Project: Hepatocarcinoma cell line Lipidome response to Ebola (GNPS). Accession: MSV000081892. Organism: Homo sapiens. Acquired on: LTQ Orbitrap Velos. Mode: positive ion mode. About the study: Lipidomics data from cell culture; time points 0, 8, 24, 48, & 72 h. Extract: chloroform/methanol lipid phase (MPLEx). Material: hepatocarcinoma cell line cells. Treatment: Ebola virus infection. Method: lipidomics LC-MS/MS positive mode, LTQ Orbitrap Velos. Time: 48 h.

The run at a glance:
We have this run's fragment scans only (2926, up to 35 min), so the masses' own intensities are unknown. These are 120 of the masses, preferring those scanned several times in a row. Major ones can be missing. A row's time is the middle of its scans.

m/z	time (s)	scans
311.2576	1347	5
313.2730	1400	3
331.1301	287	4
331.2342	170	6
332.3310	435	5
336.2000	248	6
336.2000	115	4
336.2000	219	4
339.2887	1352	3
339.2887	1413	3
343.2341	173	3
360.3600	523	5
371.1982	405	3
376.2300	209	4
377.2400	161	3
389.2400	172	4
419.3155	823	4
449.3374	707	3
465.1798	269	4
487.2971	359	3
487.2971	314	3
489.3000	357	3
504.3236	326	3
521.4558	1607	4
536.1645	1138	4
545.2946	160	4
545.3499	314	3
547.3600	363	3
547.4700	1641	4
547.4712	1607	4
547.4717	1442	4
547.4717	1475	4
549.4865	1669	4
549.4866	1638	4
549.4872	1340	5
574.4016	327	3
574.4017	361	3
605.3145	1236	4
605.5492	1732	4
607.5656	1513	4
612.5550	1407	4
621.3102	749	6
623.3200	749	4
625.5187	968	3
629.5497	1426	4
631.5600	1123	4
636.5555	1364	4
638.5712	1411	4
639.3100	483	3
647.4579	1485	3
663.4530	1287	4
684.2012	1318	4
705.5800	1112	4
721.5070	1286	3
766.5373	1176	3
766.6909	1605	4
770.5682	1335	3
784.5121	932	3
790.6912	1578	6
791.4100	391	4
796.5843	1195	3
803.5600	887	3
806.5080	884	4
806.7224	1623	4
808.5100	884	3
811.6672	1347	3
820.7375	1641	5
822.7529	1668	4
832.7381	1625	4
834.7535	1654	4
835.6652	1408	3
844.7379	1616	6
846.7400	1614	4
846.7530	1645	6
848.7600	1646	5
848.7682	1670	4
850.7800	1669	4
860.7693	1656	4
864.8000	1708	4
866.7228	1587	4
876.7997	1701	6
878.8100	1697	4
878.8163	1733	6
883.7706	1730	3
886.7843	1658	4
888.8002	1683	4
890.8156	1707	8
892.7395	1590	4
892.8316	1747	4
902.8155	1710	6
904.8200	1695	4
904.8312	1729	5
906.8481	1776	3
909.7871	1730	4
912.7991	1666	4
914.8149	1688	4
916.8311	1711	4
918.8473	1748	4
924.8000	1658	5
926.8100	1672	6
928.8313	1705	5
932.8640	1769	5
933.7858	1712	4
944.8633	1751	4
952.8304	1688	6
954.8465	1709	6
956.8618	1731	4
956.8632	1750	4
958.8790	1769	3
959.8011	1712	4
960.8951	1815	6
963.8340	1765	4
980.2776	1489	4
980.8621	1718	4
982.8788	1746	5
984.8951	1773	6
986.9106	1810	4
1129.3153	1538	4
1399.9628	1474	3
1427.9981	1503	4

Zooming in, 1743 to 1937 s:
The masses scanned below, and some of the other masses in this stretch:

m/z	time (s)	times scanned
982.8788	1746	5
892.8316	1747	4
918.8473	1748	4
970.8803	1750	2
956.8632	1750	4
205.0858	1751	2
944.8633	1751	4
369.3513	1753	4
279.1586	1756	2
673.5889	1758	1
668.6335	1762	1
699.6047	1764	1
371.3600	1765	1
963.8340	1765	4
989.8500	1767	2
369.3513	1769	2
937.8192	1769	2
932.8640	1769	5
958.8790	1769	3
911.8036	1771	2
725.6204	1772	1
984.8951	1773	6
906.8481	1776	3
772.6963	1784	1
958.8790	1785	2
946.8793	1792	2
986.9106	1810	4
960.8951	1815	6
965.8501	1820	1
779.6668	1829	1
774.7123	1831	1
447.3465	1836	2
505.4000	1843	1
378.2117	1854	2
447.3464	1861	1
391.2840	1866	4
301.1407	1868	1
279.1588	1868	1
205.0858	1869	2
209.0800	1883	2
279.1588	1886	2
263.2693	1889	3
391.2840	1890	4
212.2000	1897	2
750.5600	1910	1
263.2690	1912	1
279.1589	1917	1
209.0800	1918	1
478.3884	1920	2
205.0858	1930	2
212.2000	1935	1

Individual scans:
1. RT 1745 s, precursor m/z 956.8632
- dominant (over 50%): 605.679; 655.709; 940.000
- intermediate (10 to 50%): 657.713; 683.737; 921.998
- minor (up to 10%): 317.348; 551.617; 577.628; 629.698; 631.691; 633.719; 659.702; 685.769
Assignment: Ion formula probably C61H114NO6+. A better scan would help confirm this.

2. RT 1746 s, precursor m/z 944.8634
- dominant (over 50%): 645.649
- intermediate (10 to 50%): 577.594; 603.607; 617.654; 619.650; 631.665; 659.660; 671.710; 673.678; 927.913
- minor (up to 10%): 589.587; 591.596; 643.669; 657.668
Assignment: Ion formula probably C60H114NO6+.

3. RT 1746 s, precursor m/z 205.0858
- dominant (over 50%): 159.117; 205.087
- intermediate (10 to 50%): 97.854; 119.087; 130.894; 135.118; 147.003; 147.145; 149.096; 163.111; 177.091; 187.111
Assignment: Ion formula probably C12H13O3+. A better scan would help confirm this.

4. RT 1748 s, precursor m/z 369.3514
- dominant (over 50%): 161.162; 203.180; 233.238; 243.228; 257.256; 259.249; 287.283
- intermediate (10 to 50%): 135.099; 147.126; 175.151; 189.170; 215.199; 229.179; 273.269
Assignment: Ion formula probably C27H45+. A better scan would help confirm this. Some main peaks are unassigned, so the spectrum may be mixed.

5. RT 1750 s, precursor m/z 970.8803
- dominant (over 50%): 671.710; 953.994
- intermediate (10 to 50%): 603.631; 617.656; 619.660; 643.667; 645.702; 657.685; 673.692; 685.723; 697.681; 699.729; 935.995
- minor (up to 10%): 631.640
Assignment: Ion formula C62H116NO6+; adduct and structure open. A better scan would help confirm this.

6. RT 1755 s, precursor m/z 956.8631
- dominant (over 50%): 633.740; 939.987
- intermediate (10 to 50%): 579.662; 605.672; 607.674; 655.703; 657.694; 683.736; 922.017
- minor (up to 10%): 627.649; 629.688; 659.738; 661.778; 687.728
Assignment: Ion formula probably C61H114NO6+.

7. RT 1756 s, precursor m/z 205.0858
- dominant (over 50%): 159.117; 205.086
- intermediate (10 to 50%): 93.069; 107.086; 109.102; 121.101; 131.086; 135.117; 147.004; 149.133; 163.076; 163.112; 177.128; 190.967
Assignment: Ion formula probably C12H13O3+. A better scan would help confirm this.

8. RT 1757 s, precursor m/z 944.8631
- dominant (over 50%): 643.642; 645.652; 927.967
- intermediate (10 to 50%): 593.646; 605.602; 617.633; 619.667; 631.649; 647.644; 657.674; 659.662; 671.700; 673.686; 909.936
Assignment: Ion formula probably C60H114NO6+.

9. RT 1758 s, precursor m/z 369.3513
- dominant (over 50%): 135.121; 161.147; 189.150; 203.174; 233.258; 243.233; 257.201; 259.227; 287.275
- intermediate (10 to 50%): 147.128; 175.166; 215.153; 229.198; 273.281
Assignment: Ion formula C27H45+; adduct and structure open. A better scan would help confirm this. Some main peaks are unassigned, so the spectrum may be mixed.

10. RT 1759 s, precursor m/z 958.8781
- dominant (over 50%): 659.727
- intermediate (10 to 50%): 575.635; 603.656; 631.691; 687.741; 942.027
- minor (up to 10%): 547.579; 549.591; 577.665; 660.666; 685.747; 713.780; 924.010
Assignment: Ion formula probably C61H116NO6+.

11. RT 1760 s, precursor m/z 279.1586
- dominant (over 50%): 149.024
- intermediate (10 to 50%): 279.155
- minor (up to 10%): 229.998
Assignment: C16H23O4+; most likely C16H22O4 as [M+H]+. No structure assigned. A better scan would help confirm this. (p = 0.74).
Candidates for C16H22O4 [M+H]+, with the chance of each: Dibutyl phthalate, CCCCOC(=O)c1ccccc1C(=O)OCCCC: 25% | Octyl hydrogen phthalate, CCCCCCCCOC(=O)c1ccccc1C(=O)O: 7% | Diisobutyl phthalate, CC(C)COC(=O)c1ccccc1C(=O)OCC(C)C: 6% | none of these: 62%
Fragment ions: m/z 149.024 C8H5O3+ (loss of C8H18O)

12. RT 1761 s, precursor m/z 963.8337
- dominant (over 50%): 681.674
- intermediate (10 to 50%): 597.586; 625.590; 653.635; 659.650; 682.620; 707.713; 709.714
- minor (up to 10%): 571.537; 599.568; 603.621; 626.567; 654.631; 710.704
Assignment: Ion formula probably C61H112NaO6+. A better scan would help confirm this.

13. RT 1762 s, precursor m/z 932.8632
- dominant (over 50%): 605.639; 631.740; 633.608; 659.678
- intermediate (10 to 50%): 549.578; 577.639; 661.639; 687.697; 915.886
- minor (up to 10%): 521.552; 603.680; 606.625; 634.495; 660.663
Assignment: Ion formula probably C59H114NO6+.

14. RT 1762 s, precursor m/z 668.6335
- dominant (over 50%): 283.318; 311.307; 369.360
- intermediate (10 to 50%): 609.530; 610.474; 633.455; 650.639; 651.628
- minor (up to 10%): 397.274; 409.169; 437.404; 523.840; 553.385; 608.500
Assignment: Ion formula probably C45H82NO2+.

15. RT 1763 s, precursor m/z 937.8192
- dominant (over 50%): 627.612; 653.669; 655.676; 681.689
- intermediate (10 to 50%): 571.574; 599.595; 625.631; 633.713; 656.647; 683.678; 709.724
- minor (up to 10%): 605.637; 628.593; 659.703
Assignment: Ion formula C59H110NaO6+; adduct and structure open. A better scan would help confirm this.

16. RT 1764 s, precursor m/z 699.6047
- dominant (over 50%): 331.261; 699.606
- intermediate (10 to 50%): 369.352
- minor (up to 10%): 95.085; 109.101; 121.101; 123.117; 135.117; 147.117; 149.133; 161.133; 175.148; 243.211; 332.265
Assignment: Likely the lipid CE 20:2 (C47H80O2, [M+Na]+). (p = 0.71).
Fragment ions: m/z 135.117 C10H15+ | m/z 147.117 C11H15+ | m/z 161.133 C12H17+ | m/z 331.261 C20H36NaO2+ | m/z 369.352 C27H45+ | m/z 699.606 precursor

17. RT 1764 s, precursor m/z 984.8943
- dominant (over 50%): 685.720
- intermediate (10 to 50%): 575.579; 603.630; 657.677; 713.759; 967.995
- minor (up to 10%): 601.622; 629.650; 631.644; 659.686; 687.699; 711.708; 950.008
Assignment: Ion formula C63H118NO6+; adduct and structure open.

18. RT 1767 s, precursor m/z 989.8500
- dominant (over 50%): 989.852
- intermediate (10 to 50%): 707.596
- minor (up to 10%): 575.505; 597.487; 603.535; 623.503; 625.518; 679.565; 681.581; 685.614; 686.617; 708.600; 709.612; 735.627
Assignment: C63H114NaO6+; most likely C63H114O6 as [M+Na]+. No structure assigned. (p = 0.79). Likely class: Glycerolipids.
Fragment ions: m/z 575.505 C37H67O4+ | m/z 603.535 C39H71O4+ | m/z 625.518 C39H70NaO4+ | m/z 685.614 C45H81O4+ | m/z 735.627 C47H84NaO4+ | m/z 989.852 precursor

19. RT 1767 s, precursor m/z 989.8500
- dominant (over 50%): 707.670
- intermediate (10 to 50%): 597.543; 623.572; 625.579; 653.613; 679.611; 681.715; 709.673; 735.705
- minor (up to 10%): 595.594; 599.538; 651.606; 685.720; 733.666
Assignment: C63H114NaO6+; most likely C63H114O6 as [M+Na]+. No structure assigned. A better scan would help confirm this. (p = 0.74).
Fragment ions: m/z 625.579 C39H77O5+ | m/z 651.606 C43H80NaO2+ | m/z 681.715 C45H93O3+ | m/z 685.720 C46H94NaO+

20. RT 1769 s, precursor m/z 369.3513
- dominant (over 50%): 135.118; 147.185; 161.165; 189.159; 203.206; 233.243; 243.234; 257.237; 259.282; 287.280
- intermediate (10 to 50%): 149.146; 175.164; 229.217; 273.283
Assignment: Ion formula probably C27H45+. A better scan would help confirm this. Some main peaks are unassigned, so the spectrum may be mixed.

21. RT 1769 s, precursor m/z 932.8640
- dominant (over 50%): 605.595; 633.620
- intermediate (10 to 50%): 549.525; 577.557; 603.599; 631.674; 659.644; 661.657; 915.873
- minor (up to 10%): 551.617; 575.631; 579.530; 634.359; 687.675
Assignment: Ion formula probably C59H114NO6+.
Fragment ions: m/z 549.525 C36H69O3+ | m/z 577.557 C38H73O3+ | m/z 631.674 C44H87O+ | m/z 633.620 C42H81O3+

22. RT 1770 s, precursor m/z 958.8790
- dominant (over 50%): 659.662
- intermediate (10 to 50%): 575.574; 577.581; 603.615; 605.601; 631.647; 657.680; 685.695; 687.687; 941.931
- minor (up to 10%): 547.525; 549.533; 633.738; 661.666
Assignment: Ion formula probably C61H116NO6+.

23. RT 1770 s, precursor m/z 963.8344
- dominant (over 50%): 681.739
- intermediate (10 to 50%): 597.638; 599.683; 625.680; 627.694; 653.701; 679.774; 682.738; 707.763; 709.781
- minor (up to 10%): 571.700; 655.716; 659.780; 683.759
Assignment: Ion formula probably C61H112NaO6+. A better scan would help confirm this.

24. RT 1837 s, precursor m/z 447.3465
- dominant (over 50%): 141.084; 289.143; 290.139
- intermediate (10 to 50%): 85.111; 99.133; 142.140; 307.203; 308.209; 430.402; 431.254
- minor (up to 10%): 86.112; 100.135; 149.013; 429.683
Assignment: Ion formula probably C28H47O4+. A better scan would help confirm this. Some main peaks are unassigned, so the spectrum may be mixed.

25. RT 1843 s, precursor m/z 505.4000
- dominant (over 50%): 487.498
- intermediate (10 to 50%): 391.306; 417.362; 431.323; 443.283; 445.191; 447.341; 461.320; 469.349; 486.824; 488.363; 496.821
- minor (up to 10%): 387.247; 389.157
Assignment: Ion formula probably C30H53N2O4+. A better scan would help confirm this. Some main peaks are unassigned, so the spectrum may be mixed.

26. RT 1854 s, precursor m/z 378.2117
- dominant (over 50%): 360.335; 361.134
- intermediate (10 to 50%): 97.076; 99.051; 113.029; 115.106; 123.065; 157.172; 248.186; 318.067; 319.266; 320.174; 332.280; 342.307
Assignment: Fragments with one fitting formula: 123.065 C4H11O4+, 97.076 C5H9N2+.

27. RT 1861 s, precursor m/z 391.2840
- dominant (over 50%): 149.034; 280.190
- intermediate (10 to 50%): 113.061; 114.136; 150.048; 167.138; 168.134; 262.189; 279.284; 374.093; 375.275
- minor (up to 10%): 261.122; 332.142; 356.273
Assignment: Ion formula C24H39O4+; adduct and structure open. A better scan would help confirm this. Some main peaks are unassigned, so the spectrum may be mixed.

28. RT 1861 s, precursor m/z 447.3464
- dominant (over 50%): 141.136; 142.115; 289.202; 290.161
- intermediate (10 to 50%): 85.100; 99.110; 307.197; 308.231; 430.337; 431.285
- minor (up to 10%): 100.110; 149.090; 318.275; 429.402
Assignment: Ion formula probably C28H47O4+. Some main peaks are unassigned, so the spectrum may be mixed.

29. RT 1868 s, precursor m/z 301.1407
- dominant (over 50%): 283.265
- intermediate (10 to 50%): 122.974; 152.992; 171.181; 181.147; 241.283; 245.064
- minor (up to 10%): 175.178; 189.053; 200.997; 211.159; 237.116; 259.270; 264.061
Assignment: Ion formula probably C16H22NaO4+. A better scan would help confirm this. Some main peaks are unassigned, so the spectrum may be mixed.

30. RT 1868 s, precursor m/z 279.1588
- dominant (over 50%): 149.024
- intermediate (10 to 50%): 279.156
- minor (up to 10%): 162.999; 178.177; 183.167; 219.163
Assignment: C16H23O4+; most likely C16H22O4 as [M+H]+. No structure assigned. (p = 0.77). Likely class: Benzene and substituted derivatives.
Candidates for C16H22O4 [M+H]+, with the chance of each: Dibutyl phthalate, CCCCOC(=O)c1ccccc1C(=O)OCCCC: 27% | Diisobutyl phthalate, CC(C)COC(=O)c1ccccc1C(=O)OCC(C)C: 8% | Octyl hydrogen phthalate, CCCCCCCCOC(=O)c1ccccc1C(=O)O: 7% | none of these: 58%
Fragment ions: m/z 149.024 C8H5O3+ (loss of C8H18O)

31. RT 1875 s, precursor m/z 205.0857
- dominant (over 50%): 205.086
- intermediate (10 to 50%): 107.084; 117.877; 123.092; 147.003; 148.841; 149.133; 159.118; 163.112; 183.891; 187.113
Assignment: Ion formula probably C12H13O3+. A better scan would help confirm this.

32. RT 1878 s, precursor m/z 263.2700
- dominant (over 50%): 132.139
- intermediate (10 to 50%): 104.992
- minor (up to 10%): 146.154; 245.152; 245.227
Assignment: Ion formula probably C14H35N2O2+. (p = 0.74).
Fragment ions: m/z 132.139 C7H18NO+ (loss of C7H17NO)

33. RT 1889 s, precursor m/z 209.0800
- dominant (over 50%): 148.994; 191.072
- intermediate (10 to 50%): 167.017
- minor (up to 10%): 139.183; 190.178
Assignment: Ion formula probably C11H13O4+. A better scan would help confirm this. Some main peaks are unassigned, so the spectrum may be mixed.

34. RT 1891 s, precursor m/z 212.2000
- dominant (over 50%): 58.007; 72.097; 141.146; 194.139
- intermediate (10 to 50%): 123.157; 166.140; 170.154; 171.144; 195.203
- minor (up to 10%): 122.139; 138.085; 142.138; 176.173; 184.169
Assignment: Ion formula probably C13H26NO+. A better scan would help confirm this. Some main peaks are unassigned, so the spectrum may be mixed.

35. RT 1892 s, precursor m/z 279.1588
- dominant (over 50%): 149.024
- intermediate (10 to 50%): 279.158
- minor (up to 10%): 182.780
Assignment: C16H23O4+; most likely C16H22O4 as [M+H]+. No structure assigned. (p = 0.77). Likely class: Benzene and substituted derivatives.
Candidates for C16H22O4 [M+H]+, with the chance of each: Dibutyl phthalate, CCCCOC(=O)c1ccccc1C(=O)OCCCC: 27% | Diisobutyl phthalate, CC(C)COC(=O)c1ccccc1C(=O)OCC(C)C: 7% | Octyl hydrogen phthalate, CCCCCCCCOC(=O)c1ccccc1C(=O)O: 7% | none of these: 59%
Fragment ions: m/z 149.024 C8H5O3+ (loss of C8H18O) | m/z 279.158 precursor

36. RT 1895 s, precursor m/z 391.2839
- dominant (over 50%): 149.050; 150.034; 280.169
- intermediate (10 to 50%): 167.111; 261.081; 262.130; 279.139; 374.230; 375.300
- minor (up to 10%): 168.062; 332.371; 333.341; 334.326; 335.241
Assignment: Ion formula probably C24H39O4+. A better scan would help confirm this. Some main peaks are unassigned, so the spectrum may be mixed.

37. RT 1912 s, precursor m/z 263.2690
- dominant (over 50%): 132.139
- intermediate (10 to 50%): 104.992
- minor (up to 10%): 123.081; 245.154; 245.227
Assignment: Ion formula probably C14H35N2O2+. (p = 0.74).
Fragment ions: m/z 132.139 C7H18NO+ (loss of C7H17NO)

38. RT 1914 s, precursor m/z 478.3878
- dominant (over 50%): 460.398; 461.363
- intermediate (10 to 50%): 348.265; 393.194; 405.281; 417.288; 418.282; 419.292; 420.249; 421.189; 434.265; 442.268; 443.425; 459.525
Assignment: Ion formula probably C29H52NO4+. A better scan would help confirm this. Some main peaks are unassigned, so the spectrum may be mixed.

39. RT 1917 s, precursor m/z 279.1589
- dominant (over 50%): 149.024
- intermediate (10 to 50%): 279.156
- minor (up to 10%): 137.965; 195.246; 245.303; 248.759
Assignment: C16H23O4+; most likely C16H22O4 as [M+H]+. No structure assigned. (p = 0.77). Likely class: Benzene and substituted derivatives.
Candidates for C16H22O4 [M+H]+, with the chance of each: Dibutyl phthalate, CCCCOC(=O)c1ccccc1C(=O)OCCCC: 28% | Diisobutyl phthalate, CC(C)COC(=O)c1ccccc1C(=O)OCC(C)C: 8% | Octyl hydrogen phthalate, CCCCCCCCOC(=O)c1ccccc1C(=O)O: 7% | none of these: 57%
Fragment ions: m/z 149.024 C8H5O3+ (loss of C8H18O)

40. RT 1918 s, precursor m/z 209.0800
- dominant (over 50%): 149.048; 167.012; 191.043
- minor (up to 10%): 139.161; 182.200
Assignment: Ion formula probably C11H13O4+. A better scan would help confirm this. Some main peaks are unassigned, so the spectrum may be mixed.

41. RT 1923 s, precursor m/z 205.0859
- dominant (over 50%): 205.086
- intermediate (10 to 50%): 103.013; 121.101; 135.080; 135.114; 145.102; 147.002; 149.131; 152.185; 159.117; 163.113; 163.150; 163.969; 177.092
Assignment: Ion formula probably C12H13O3+. This spectrum alone may not be enough to confirm it.

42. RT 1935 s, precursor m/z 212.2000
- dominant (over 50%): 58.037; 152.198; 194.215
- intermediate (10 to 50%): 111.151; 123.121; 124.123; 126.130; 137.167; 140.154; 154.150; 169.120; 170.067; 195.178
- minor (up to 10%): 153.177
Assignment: Ion formula probably C13H26NO+. A better scan would help confirm this. Some main peaks are unassigned, so the spectrum may be mixed.

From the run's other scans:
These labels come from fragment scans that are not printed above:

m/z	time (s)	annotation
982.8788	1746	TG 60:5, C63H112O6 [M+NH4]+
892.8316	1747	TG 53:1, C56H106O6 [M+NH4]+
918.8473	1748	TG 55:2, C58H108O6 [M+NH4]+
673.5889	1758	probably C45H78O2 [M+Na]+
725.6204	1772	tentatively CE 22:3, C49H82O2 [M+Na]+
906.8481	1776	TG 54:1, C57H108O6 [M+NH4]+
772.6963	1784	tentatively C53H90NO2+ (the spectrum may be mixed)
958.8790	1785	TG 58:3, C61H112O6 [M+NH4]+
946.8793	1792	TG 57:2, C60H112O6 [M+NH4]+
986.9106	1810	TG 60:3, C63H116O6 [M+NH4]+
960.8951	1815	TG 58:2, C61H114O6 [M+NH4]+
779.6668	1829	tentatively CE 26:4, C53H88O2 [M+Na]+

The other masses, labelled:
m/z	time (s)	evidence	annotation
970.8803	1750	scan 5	probably C62H116NO6+
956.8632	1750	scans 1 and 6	tentatively C61H114NO6+
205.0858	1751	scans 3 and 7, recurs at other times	tentatively C12H13O3+ (perhaps background, or a peak's tail)
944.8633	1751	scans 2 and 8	tentatively C60H114NO6+
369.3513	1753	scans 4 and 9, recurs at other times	tentatively C27H45+ (the spectrum may be mixed) (perhaps background, or a peak's tail)
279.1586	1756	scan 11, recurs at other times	probably C16H22O4 [M+H]+ (perhaps background, or a peak's tail)
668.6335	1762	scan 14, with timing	probably [M+NH4]+ of the molecule that gives 673.5889 (C45H78O2)
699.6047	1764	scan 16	likely CE 20:2, C47H80O2 [M+Na]+
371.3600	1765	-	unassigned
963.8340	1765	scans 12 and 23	tentatively C61H112NaO6+
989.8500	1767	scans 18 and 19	probably C63H114O6 [M+Na]+
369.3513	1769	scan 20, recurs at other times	tentatively C27H45+ (the spectrum may be mixed) (perhaps background, or a peak's tail)
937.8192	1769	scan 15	probably C59H110NaO6+
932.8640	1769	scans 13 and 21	tentatively C59H114NO6+
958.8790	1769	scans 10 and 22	tentatively C61H116NO6+
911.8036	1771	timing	probably [M+Na]+ of the molecule that gives 906.8481 (TG 54:1)
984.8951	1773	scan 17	probably C63H118NO6+
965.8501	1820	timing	probably [M+Na]+ of the molecule that gives 960.8951 (TG 58:2)
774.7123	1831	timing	probably [M+NH4]+ of the molecule that gives 779.6668 (tentatively CE 26:4)
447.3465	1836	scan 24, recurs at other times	tentatively C28H47O4+ (the spectrum may be mixed) (perhaps background, or a peak's tail)
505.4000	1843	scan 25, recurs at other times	tentatively C30H53N2O4+ (the spectrum may be mixed) (perhaps background, or a peak's tail)
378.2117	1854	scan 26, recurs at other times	unassigned (perhaps background, or a peak's tail)
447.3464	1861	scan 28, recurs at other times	tentatively C28H47O4+ (the spectrum may be mixed) (perhaps background, or a peak's tail)
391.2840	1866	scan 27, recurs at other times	probably C24H39O4+ (the spectrum may be mixed) (perhaps background, or a peak's tail)
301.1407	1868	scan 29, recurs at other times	tentatively C16H22NaO4+ (the spectrum may be mixed) (perhaps background, or a peak's tail)
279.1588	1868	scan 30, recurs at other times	probably C16H22O4 [M+H]+ (perhaps background, or a peak's tail)
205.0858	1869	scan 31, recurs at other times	tentatively C12H13O3+ (perhaps background, or a peak's tail)
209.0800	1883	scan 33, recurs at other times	tentatively C11H13O4+ (the spectrum may be mixed) (perhaps background, or a peak's tail)
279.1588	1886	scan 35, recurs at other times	probably C16H22O4 [M+H]+ (perhaps background, or a peak's tail)
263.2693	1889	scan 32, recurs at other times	tentatively C14H35N2O2+ (perhaps background, or a peak's tail)
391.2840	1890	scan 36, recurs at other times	tentatively C24H39O4+ (the spectrum may be mixed) (perhaps background, or a peak's tail)
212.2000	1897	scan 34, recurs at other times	tentatively C13H26NO+ (the spectrum may be mixed) (perhaps background, or a peak's tail)
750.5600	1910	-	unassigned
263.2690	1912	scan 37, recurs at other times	tentatively C14H35N2O2+ (perhaps background, or a peak's tail)
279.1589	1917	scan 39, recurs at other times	probably C16H22O4 [M+H]+ (perhaps background, or a peak's tail)
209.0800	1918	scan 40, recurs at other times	tentatively C11H13O4+ (the spectrum may be mixed) (perhaps background, or a peak's tail)
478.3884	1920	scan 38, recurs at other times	tentatively C29H52NO4+ (the spectrum may be mixed) (perhaps background, or a peak's tail)
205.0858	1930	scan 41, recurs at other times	tentatively C12H13O3+ (perhaps background, or a peak's tail)
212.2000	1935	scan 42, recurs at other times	tentatively C13H26NO+ (the spectrum may be mixed) (perhaps background, or a peak's tail)

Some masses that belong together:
- At 1758 s, 2 masses probably come from one molecule, C45H78O2: 673.5889 [M+Na]+ and 668.6335 [M+NH4]+.
- At 1776 s, 2 masses probably come from one molecule, TG 54:1 (C57H108O6): 906.8481 [M+NH4]+ and 911.8036 [M+Na]+.
- At 1815 s, 2 masses probably come from one molecule, TG 58:2 (C61H114O6): 960.8951 [M+NH4]+ and 965.8501 [M+Na]+.
- At 1829 s, 2 masses probably come from one molecule, tentatively CE 26:4 (C53H88O2): 779.6668 [M+Na]+ and 774.7123 [M+NH4]+.